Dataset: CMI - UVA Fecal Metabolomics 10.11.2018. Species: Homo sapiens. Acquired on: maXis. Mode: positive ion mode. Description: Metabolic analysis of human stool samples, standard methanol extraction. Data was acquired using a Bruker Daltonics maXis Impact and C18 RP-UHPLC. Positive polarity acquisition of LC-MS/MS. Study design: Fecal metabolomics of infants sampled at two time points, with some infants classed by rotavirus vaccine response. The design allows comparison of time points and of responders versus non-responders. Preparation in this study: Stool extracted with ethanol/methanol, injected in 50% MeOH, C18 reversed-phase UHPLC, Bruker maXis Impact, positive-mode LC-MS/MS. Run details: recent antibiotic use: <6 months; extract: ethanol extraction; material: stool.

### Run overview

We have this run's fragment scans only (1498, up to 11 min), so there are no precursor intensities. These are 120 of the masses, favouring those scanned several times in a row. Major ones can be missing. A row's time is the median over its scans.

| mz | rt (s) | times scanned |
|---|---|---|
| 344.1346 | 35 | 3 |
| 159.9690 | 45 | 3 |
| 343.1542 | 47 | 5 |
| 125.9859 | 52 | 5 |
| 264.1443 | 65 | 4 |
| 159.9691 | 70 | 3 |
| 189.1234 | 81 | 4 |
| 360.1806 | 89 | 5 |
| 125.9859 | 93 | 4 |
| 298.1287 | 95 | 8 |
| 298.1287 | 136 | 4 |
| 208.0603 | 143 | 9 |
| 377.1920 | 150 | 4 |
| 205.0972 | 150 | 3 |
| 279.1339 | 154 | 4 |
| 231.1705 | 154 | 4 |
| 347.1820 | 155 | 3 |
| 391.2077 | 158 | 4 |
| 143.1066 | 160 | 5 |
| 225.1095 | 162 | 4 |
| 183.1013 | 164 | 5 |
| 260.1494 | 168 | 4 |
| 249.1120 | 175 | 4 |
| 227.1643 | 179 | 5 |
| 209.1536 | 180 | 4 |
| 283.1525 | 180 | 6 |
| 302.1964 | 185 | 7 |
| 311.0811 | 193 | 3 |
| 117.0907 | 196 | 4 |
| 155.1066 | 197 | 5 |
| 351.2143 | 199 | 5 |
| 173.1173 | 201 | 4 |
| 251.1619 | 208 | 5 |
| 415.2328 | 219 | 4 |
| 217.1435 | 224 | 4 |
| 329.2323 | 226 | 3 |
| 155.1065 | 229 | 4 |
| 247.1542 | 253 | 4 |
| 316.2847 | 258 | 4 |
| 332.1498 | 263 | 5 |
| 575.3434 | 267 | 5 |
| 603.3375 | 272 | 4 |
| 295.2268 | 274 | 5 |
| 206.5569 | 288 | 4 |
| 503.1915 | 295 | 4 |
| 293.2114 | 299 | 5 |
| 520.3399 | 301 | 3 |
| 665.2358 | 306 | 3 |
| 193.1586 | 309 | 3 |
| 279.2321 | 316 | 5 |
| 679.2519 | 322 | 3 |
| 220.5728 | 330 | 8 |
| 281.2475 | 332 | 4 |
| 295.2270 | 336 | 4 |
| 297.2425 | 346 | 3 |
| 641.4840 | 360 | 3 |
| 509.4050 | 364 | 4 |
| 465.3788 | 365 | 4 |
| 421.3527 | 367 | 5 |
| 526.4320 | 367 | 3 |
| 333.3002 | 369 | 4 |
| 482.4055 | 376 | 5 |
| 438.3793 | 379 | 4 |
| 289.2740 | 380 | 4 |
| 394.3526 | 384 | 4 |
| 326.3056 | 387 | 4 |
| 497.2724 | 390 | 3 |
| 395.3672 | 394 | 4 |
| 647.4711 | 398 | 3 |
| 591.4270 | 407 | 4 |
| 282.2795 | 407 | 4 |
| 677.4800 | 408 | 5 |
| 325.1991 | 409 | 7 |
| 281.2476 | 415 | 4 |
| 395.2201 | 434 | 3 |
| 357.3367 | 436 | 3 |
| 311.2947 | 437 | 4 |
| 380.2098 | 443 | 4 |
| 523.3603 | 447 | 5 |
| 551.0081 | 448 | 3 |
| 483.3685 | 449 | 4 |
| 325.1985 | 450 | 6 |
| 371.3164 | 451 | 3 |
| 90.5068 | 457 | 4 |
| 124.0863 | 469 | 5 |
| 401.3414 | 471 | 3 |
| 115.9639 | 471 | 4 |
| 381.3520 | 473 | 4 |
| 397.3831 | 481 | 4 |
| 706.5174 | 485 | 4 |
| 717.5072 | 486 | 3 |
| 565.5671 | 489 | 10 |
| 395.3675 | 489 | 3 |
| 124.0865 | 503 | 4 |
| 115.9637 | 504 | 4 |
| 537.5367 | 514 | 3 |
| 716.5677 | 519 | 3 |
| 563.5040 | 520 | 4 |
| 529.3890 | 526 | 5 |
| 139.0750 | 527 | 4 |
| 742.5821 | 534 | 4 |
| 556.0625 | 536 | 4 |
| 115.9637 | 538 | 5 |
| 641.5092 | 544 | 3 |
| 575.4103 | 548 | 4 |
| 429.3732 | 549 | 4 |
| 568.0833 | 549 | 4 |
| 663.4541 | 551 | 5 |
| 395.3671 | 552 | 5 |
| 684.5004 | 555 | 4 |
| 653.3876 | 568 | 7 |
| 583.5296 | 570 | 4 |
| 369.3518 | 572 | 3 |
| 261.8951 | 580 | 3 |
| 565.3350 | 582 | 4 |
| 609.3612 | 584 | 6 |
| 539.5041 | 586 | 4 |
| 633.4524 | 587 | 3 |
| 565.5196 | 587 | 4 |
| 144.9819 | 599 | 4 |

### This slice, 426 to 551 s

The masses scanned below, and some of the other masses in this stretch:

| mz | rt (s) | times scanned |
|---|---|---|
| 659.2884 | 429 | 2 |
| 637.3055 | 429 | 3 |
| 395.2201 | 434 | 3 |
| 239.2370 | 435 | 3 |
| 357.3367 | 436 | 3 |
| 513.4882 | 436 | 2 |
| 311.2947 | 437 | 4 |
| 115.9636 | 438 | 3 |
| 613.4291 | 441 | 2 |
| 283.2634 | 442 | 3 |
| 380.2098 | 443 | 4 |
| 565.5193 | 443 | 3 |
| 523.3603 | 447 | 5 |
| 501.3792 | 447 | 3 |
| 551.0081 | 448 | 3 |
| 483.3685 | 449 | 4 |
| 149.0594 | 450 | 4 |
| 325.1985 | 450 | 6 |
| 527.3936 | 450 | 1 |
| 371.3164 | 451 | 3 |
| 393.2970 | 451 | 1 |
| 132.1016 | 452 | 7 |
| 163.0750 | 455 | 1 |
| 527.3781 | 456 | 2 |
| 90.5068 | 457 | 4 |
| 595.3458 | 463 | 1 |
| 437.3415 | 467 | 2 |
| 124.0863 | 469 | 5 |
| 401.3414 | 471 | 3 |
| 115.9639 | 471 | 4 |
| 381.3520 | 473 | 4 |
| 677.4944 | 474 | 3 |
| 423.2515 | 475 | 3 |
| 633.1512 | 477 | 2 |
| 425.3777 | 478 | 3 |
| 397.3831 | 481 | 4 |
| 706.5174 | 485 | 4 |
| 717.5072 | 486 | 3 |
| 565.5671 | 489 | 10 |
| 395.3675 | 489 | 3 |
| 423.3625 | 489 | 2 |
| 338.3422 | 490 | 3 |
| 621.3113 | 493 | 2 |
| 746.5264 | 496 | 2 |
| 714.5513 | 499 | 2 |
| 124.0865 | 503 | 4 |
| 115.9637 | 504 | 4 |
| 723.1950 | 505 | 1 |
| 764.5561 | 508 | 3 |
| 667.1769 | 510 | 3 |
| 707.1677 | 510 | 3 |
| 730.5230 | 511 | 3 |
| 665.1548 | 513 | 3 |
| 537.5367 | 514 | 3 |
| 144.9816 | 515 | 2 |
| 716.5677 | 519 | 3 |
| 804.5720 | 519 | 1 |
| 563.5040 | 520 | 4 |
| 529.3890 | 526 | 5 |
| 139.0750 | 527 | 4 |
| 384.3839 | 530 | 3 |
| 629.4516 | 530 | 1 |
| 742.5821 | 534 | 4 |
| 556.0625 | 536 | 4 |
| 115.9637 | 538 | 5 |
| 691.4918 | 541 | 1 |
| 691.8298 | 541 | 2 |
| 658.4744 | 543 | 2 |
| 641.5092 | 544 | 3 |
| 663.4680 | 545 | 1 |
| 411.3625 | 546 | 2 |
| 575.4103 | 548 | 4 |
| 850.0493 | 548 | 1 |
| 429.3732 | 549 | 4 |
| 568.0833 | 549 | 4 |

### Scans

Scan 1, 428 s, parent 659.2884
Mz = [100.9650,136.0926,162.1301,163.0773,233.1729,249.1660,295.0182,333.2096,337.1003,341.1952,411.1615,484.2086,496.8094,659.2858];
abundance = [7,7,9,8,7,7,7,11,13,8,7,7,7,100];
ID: Tentative composition C33H50NaO8P2+. This ion alone may not settle the call.

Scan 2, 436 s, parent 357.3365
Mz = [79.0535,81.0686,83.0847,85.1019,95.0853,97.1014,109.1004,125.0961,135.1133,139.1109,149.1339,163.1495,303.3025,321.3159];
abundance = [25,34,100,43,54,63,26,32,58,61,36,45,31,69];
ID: Likely formula C22H44O3 ([M+H]+, ion C22H45O3+).

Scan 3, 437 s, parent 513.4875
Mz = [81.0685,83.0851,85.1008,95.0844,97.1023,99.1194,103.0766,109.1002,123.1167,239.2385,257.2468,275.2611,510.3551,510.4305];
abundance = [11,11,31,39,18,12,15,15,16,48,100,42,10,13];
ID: The ion is C32H65O4+. A better scan would help confirm this. Estimated probability 0.94.
Peak assignments:
- 257.2468 C16H33O2+
- 123.1167 C9H15+
- 109.1002 C8H13+
- 95.0844 C7H11+
- 85.1008 C6H13+
- 83.0851 C6H11+

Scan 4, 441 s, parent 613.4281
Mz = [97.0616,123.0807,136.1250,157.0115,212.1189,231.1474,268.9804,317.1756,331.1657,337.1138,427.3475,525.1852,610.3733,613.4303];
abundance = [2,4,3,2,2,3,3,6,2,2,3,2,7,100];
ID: Fragments with one fitting formula: 123.0807 C8H11O+. No confident formula. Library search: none.

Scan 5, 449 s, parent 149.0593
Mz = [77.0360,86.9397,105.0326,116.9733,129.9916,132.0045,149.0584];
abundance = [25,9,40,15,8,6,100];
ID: Tentatively Cinnamic acid, O=C(O)C=Cc1ccccc1 (C9H8O2, [M+H]+).

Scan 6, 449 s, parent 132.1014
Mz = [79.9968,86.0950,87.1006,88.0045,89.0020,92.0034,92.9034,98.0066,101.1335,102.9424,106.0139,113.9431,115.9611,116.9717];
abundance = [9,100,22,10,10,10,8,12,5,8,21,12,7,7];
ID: Tentative composition C6H14NO2+.

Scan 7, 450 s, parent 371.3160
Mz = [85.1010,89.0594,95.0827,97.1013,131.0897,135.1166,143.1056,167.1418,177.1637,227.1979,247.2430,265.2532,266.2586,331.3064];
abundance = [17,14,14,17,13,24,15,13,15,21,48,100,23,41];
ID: The ion is C22H43O4+. A better scan would help confirm this.

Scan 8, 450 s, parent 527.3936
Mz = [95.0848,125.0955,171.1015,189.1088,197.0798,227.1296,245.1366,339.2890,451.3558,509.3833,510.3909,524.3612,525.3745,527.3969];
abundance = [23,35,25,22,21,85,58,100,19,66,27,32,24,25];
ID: Fragments with one fitting formula: 171.1015 C9H15O3+, 125.0955 C8H13O+, 95.0848 C7H11+. No confident formula. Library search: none.

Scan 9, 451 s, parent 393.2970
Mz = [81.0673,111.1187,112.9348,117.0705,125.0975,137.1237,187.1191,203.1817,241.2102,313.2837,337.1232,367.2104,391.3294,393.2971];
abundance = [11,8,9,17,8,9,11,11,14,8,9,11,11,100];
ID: Tentative composition C22H42NaO4+. This ion alone may not settle the call.

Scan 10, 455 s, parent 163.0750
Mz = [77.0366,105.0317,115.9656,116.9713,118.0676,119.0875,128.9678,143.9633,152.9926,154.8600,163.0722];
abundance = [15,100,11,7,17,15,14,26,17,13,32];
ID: Tentative composition C10H11O2+. A better scan would help confirm this. Some main peaks are unassigned, so the spectrum may be mixed.

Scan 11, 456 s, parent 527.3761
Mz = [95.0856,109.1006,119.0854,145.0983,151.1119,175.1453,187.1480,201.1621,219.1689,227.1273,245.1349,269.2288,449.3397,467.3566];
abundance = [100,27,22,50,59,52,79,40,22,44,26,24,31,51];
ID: Fragments with one fitting formula: 151.1119 C10H15O+, 119.0854 C9H11+, 109.1006 C8H13+, 95.0856 C7H11+. No confident formula. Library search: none.

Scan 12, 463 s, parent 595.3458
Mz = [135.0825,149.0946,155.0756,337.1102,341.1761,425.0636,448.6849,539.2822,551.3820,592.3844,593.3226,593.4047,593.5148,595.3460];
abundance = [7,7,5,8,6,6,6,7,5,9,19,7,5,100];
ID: Mass differences fit C4H8 to 539.2822. No confident formula. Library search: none.

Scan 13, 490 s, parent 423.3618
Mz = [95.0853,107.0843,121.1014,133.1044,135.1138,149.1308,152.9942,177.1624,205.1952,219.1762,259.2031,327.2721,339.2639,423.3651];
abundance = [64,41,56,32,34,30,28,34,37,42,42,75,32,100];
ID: Fragments with one fitting formula: 121.1014 C9H13+, 95.0853 C7H11+. No confident formula. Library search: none.

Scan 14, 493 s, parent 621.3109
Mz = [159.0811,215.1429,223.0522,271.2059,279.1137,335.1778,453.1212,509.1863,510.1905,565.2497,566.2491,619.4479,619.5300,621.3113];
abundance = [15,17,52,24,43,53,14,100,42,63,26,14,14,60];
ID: Likely formula C33H50O7P2 ([M+H]+, ion C33H51O7P2+). A better scan would help confirm this. Estimated probability 0.84.
Peak assignments:
- 621.3113 precursor
- 453.1212 C21H27O7P2+
- 335.1778 C26H23+
- 279.1137 C15H20O3P+
- 271.2059 C19H27O+
- 223.0522 C11H12O3P+
- 215.1429 C15H19O+

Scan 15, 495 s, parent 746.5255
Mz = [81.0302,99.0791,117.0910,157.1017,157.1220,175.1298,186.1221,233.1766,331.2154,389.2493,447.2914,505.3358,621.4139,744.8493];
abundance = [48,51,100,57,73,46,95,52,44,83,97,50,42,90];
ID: Fragments with one fitting formula: 157.1220 C9H17O2+, 117.0910 C6H13O2+. No confident formula. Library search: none.

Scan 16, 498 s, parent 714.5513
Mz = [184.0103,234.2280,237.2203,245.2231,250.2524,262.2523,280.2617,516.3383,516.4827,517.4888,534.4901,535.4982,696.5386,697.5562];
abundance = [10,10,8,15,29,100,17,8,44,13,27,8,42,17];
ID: Likely formula C40H75NO9 ([M+H]+, ion C40H76NO9+). Estimated probability 0.96.
Peak assignments:
- 696.5386 C40H74NO8+ (loss of H2O)
- 262.2523 C18H32N+
- 250.2524 C17H32N+
- 237.2203 C16H29O+

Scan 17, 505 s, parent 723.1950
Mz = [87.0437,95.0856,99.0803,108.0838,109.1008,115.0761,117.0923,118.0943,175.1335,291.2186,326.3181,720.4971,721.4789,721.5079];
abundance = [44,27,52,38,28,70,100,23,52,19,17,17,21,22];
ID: Fragments with one fitting formula: 109.1008 C8H13+, 99.0803 C6H11O+, 95.0856 C7H11+, 87.0437 C4H7O2+. No confident formula. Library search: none.

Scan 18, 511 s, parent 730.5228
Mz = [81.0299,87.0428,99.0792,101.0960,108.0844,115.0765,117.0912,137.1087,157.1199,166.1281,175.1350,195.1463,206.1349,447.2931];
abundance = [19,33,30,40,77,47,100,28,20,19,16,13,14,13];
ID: Fragments with one fitting formula: 117.0912 C6H13O2+, 101.0960 C6H13O+. No confident formula. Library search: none.

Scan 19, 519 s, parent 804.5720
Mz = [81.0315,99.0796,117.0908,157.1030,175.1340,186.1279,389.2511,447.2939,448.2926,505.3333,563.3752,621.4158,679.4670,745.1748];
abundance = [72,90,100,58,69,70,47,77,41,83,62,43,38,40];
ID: Fragments with one fitting formula: 117.0908 C6H13O2+. No confident formula. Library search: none.

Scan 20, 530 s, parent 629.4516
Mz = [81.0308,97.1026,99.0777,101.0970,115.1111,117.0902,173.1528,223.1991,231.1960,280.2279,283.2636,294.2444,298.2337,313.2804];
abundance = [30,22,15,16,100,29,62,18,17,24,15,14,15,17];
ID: Fragments with one fitting formula: 115.1111 C7H15O+. No confident formula. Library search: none.

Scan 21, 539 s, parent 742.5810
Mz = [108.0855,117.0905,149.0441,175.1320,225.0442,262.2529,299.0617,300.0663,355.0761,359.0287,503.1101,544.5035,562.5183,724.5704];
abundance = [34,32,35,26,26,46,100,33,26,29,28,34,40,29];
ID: Mass differences fit H2O to 724.5704. Fragments with one fitting formula: 149.0441 C5H9O5+, 117.0905 C6H13O2+. No confident formula. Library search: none.

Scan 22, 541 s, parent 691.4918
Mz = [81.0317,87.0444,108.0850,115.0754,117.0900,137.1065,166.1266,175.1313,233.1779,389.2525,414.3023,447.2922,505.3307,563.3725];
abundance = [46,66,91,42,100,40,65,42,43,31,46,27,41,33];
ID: Fragments with one fitting formula: 137.1065 C8H13N2+, 115.0754 C6H11O2+. No confident formula. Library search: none.

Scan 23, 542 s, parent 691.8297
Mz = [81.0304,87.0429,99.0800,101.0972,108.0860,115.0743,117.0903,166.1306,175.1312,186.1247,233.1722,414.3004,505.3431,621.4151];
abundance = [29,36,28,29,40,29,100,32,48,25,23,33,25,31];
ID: Fragments with one fitting formula: 117.0903 C6H13O2+, 99.0800 C6H11O+. No confident formula. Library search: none.

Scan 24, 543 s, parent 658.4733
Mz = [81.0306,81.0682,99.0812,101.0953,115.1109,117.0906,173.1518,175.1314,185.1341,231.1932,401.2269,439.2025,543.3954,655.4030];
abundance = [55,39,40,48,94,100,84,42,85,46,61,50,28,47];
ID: Fragments with one fitting formula: 117.0906 C6H13O2+. No confident formula. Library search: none.

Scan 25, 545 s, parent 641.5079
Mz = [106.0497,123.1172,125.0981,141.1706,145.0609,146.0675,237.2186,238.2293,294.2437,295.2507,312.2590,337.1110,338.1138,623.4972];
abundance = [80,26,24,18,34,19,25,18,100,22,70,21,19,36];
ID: The ion is C36H69N2O7+. A better scan would help confirm this.

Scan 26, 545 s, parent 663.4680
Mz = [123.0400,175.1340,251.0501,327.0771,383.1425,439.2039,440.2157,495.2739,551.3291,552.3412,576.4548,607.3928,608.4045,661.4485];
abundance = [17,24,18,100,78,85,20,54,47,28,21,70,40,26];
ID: No confident formula. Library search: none.

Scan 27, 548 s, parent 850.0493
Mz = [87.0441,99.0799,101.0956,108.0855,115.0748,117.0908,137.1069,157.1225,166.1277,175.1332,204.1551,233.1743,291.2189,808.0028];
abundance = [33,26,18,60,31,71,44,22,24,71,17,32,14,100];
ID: Fragments with one fitting formula: 157.1225 C9H17O2+, 137.1069 C8H13N2+, 117.0908 C6H13O2+, 115.0748 C6H11O2+, 101.0956 C6H13O+, 99.0799 C6H11O+, 87.0441 C4H7O2+. No confident formula. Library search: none.

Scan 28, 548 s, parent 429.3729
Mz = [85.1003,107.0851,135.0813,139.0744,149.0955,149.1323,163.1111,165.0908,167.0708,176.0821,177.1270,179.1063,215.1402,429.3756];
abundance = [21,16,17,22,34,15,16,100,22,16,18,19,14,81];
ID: Ranked ion formulas (unconfirmed): C29H49O2+, score 0.67. Assuming C29H49O2+: assigned ions: 179.1063 C11H15O2+, 177.1270 C12H17O+, 165.0908 C10H13O2+, 163.1111 C11H15O+, 149.1323 C11H17+, 149.0955 C10H13O+, 139.0744 C8H11O2+, 107.0851 C8H11+, 85.1003 C6H13+. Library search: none.

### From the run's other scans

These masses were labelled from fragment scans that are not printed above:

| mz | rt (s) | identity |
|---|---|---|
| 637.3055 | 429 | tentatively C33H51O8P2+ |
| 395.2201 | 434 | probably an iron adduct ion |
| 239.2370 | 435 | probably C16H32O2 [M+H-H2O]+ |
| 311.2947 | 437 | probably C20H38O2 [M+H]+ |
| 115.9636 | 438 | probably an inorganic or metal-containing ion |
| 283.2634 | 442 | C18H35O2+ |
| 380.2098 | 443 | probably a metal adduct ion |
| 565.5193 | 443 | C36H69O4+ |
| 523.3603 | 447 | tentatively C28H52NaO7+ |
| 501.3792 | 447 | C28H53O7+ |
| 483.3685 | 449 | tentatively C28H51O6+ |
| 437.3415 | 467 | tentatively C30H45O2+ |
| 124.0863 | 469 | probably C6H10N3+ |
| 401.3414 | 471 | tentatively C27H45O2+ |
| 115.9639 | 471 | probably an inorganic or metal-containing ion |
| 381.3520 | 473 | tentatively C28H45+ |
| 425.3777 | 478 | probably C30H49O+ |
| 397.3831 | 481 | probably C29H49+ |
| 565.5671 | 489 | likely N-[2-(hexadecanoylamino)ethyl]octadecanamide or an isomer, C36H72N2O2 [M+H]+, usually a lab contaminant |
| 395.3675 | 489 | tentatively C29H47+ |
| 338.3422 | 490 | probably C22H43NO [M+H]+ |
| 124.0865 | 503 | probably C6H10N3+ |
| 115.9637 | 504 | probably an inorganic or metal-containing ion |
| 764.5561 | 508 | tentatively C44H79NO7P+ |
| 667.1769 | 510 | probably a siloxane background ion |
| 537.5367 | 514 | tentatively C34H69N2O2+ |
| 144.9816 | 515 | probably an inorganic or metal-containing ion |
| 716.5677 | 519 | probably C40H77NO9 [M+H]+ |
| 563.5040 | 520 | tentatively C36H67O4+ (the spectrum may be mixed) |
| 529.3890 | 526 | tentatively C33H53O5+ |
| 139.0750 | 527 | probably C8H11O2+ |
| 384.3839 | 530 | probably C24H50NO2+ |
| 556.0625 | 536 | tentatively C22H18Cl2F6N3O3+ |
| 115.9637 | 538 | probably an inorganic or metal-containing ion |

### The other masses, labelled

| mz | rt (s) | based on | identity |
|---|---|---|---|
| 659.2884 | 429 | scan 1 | tentatively C33H50NaO8P2+ |
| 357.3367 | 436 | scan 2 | probably C22H44O3 [M+H]+ |
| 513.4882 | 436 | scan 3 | probably C32H65O4+ |
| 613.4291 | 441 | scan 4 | unassigned |
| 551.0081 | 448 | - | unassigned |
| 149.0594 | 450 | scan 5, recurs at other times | tentatively Cinnamic acid, C9H8O2 [M+H]+ (perhaps background, or a peak's tail) |
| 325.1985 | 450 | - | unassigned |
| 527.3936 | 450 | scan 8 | unassigned |
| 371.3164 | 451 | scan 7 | probably C22H43O4+ |
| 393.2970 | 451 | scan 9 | tentatively C22H42NaO4+ |
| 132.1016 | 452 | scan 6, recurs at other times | tentatively C6H14NO2+ (perhaps background, or a peak's tail) |
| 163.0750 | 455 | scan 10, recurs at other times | tentatively C10H11O2+ (the spectrum may be mixed) (perhaps background, or a peak's tail) |
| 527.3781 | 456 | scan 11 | unassigned |
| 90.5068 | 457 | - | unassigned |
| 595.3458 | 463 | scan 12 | unassigned |
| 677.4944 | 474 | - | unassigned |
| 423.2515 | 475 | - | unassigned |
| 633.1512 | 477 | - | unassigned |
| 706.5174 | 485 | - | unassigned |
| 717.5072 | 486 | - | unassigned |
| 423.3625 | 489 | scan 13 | unassigned |
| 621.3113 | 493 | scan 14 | probably C33H50O7P2 [M+H]+ |
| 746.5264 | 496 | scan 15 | unassigned |
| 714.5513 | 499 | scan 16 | probably C40H75NO9 [M+H]+ |
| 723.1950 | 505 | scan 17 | unassigned |
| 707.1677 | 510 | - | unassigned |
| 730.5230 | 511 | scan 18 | unassigned |
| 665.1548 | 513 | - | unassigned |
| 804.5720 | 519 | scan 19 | unassigned |
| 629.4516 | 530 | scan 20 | unassigned |
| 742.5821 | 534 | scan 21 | unassigned |
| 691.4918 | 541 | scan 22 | unassigned |
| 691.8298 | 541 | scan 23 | unassigned |
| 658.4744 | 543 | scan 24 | unassigned |
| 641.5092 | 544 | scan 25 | probably C36H69N2O7+ |
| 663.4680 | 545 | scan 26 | unassigned |
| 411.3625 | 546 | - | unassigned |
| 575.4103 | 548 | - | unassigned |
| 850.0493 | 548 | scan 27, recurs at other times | unassigned (perhaps background, or a peak's tail) |
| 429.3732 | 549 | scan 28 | unassigned |
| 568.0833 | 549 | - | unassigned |